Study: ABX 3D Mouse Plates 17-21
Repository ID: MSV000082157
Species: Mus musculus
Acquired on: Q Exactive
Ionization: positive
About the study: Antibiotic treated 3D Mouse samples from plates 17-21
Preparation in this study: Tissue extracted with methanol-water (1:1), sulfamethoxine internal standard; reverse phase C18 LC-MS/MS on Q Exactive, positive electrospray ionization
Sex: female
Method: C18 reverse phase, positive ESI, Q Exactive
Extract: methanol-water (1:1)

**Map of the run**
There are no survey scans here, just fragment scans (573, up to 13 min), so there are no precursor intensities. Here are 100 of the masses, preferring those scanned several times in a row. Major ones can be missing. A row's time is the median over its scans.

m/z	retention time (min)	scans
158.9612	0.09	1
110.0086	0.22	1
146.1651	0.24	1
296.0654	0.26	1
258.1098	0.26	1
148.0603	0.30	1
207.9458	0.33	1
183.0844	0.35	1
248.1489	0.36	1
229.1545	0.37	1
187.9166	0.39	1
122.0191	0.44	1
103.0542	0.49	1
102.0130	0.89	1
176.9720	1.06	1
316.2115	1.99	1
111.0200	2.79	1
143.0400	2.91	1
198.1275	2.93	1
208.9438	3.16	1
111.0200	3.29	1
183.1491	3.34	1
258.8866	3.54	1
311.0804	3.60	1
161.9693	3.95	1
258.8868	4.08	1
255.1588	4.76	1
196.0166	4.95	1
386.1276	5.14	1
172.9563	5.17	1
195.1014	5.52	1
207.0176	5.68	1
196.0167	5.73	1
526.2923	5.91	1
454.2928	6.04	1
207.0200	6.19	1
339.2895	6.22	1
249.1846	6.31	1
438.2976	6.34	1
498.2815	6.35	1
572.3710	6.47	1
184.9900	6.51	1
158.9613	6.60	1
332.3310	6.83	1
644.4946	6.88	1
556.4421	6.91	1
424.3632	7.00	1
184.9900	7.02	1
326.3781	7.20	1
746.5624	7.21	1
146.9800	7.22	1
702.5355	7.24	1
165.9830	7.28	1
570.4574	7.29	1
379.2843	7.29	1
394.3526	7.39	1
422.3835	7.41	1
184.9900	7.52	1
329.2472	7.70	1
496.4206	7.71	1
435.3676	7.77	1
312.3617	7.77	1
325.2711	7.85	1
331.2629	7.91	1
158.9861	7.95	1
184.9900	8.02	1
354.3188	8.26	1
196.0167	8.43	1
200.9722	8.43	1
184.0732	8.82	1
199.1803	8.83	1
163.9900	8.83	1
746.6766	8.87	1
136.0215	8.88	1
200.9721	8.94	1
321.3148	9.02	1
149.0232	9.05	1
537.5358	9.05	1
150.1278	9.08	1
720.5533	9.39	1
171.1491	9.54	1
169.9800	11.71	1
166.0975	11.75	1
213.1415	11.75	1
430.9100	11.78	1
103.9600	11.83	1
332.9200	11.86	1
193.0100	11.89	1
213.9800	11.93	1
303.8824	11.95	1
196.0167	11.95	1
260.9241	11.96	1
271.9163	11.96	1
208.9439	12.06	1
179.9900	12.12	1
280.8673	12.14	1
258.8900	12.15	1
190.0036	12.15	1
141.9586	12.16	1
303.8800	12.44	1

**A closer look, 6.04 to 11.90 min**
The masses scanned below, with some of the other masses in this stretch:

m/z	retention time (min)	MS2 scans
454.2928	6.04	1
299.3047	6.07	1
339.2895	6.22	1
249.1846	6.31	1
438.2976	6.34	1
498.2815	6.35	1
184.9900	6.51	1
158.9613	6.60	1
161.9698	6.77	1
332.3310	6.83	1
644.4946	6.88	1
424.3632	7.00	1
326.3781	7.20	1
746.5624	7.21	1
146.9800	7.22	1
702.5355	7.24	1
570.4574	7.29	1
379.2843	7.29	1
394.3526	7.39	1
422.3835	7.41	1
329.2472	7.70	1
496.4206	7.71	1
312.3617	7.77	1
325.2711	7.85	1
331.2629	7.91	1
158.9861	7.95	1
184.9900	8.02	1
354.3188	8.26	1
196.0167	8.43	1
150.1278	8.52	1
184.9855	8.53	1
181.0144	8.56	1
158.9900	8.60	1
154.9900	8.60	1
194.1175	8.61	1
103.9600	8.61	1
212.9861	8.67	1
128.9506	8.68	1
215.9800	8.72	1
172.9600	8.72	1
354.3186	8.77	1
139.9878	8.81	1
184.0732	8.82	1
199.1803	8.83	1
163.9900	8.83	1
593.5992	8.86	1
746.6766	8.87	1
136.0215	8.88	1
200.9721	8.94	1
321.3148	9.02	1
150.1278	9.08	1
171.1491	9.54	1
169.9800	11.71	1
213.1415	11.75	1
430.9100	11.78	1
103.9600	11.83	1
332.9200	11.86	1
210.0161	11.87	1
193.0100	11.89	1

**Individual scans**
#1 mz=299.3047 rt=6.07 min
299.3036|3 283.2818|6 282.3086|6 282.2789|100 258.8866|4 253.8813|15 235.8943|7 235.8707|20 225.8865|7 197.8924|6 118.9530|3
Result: Likely formula C18H38N2O ([M+H]+, ion C18H39N2O+).
Ranked candidates for C18H38N2O [M+H]+: 0.14 N-(2-aminoethyl)hexadecanamide, CCCCCCCCCCCCCCCC(=O)NCCN | 0.08 CCCCCCCCCCCCCCC(=O)NCCCN (in silico) | 0.04 N-(4-aminobutyl)tetradecanamide, CCCCCCCCCCCCCC(=O)NCCCCN | 0.03 6-amino-N-dodecylhexanamide, CCCCCCCCCCCCNC(=O)CCCCCN | 0.71 none of these
Peaks: 299.3036 = C18H39N2O+ (precursor) | 282.2789 = C18H36NO+ loss of NH3

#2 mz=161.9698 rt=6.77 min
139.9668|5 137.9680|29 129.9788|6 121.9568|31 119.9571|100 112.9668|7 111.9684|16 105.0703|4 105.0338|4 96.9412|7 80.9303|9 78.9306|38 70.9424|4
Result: Reads as inorganic or metal-containing ion.

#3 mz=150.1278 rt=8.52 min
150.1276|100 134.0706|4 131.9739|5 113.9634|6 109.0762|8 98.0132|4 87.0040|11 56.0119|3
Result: Best ion formula, uncertain: C10H16N+.

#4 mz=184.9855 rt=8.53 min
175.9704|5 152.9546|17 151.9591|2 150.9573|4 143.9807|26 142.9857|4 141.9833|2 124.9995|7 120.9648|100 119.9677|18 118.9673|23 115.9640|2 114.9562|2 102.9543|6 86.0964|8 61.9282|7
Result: Reads as inorganic or metal-containing ion.

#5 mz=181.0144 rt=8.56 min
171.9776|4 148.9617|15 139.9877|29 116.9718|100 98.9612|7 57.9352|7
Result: Reads as inorganic or metal-containing ion.

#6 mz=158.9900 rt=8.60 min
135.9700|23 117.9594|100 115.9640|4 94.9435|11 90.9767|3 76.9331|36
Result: Reads as inorganic or metal-containing ion.

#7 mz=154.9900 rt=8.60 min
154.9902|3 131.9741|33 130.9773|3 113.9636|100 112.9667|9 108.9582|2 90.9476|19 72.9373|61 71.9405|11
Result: Reads as inorganic or metal-containing ion.

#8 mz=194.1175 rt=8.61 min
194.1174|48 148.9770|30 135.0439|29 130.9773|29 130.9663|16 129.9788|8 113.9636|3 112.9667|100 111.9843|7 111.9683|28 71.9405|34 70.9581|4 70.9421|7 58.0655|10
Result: Best ion formula, uncertain: C11H16NO2+. Much of the strong signal is not assigned to this ion.

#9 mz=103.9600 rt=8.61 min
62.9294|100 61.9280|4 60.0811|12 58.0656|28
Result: Reads as inorganic or metal-containing ion. A better scan would help confirm this.

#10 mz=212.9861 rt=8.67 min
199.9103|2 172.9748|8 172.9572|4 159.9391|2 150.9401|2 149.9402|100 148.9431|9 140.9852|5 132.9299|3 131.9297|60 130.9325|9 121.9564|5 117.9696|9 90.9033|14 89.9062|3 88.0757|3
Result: Reads as inorganic or metal-containing ion.

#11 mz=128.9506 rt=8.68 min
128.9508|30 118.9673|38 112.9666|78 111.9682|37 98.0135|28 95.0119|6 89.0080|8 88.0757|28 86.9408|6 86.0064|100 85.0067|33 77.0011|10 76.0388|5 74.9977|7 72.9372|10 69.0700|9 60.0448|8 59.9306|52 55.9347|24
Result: Reads as inorganic or metal-containing ion. A better scan would help confirm this.

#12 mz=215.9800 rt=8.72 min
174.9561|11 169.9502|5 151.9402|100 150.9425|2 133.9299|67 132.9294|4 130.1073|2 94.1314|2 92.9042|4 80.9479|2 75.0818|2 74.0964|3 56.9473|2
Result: Reads as inorganic or metal-containing ion.

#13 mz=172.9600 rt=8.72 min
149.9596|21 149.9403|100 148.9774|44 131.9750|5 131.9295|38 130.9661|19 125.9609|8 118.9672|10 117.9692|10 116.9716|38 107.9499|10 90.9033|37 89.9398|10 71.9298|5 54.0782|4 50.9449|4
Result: Reads as inorganic or metal-containing ion.

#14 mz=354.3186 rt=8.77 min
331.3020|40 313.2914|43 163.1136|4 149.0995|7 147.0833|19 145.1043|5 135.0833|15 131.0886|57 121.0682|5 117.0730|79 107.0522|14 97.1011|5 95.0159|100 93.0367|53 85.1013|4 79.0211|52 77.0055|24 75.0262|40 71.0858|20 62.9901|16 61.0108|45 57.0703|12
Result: Formula: undetermined. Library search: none.

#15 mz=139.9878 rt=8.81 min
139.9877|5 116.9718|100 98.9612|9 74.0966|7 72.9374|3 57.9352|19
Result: Reads as inorganic or metal-containing ion. A better scan would help confirm this.

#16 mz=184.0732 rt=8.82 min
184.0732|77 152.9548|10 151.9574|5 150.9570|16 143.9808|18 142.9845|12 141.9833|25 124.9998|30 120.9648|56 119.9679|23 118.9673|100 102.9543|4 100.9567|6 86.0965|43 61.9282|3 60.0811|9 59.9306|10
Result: Ion formula C5H15NO4P+; adduct and structure open. Much of the strong signal is not assigned to this ion.

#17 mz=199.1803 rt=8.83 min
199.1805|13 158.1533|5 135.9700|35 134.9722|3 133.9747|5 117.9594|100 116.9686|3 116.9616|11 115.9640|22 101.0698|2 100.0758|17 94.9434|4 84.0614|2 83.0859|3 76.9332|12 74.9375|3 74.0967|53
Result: Likely formula C11H22N2O ([M+H]+, ion C11H23N2O+). Much of the strong signal is not assigned to this ion.

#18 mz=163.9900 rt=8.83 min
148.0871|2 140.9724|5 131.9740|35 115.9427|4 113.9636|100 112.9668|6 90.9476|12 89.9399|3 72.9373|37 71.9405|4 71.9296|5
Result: Reads as inorganic or metal-containing ion.

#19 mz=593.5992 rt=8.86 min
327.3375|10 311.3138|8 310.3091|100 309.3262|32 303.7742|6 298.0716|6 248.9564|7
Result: Ion formula C38H77N2O2+; adduct and structure open.

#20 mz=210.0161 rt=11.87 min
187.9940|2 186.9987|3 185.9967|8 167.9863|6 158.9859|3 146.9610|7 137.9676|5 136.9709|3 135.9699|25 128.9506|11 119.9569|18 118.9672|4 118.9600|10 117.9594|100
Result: Reads as inorganic or metal-containing ion.

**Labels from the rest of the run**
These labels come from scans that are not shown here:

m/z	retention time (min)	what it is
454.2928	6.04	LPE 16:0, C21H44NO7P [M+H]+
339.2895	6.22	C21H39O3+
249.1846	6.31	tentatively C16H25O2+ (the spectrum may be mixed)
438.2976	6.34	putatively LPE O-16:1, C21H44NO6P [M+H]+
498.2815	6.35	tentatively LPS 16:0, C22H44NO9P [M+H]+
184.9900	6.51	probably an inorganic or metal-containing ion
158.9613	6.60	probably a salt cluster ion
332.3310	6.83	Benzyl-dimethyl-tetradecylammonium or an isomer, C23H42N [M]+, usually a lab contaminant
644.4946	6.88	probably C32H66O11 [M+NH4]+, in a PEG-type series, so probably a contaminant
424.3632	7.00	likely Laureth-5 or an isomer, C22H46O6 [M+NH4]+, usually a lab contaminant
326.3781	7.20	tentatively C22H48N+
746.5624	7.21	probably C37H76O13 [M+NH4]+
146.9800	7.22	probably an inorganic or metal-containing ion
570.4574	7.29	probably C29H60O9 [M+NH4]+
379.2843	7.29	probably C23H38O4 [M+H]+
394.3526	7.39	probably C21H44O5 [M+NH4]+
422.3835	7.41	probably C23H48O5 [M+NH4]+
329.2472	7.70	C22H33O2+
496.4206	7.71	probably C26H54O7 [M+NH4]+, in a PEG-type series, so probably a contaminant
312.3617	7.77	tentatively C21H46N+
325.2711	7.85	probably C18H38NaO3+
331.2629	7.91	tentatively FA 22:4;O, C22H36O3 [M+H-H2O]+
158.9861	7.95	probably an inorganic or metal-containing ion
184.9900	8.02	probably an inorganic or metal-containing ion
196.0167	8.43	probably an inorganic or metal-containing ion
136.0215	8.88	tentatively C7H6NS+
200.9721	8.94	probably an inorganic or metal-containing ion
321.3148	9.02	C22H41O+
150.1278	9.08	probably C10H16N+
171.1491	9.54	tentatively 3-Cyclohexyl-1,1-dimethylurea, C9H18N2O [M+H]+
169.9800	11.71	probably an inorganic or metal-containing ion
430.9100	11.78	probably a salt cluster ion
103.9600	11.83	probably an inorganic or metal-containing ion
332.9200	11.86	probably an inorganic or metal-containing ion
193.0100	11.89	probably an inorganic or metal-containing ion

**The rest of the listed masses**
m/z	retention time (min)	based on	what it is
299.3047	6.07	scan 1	probably C18H38N2O [M+H]+
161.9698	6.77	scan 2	probably an inorganic or metal-containing ion
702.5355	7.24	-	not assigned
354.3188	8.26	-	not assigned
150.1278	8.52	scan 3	tentatively C10H16N+
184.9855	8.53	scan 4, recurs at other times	probably an inorganic or metal-containing ion (perhaps background, or a peak's tail)
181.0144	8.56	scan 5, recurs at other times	probably an inorganic or metal-containing ion (perhaps background, or a peak's tail)
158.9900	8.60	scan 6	probably an inorganic or metal-containing ion
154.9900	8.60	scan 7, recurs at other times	probably an inorganic or metal-containing ion (perhaps background, or a peak's tail)
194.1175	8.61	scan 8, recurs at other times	tentatively C11H16NO2+ (the spectrum may be mixed) (perhaps background, or a peak's tail)
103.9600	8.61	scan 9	probably an inorganic or metal-containing ion
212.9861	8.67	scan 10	probably an inorganic or metal-containing ion
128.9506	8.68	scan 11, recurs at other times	probably an inorganic or metal-containing ion (perhaps background, or a peak's tail)
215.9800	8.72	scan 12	probably an inorganic or metal-containing ion
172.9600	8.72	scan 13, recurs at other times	probably an inorganic or metal-containing ion (perhaps background, or a peak's tail)
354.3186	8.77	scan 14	not assigned
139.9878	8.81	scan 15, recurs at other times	probably an inorganic or metal-containing ion (perhaps background, or a peak's tail)
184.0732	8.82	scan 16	probably C5H15NO4P+ (the spectrum may be mixed)
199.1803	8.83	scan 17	probably C11H22N2O [M+H]+ (the spectrum may be mixed)
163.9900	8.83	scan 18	probably an inorganic or metal-containing ion
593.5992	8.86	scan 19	probably C38H77N2O2+
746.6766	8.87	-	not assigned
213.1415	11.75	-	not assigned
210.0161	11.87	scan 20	probably an inorganic or metal-containing ion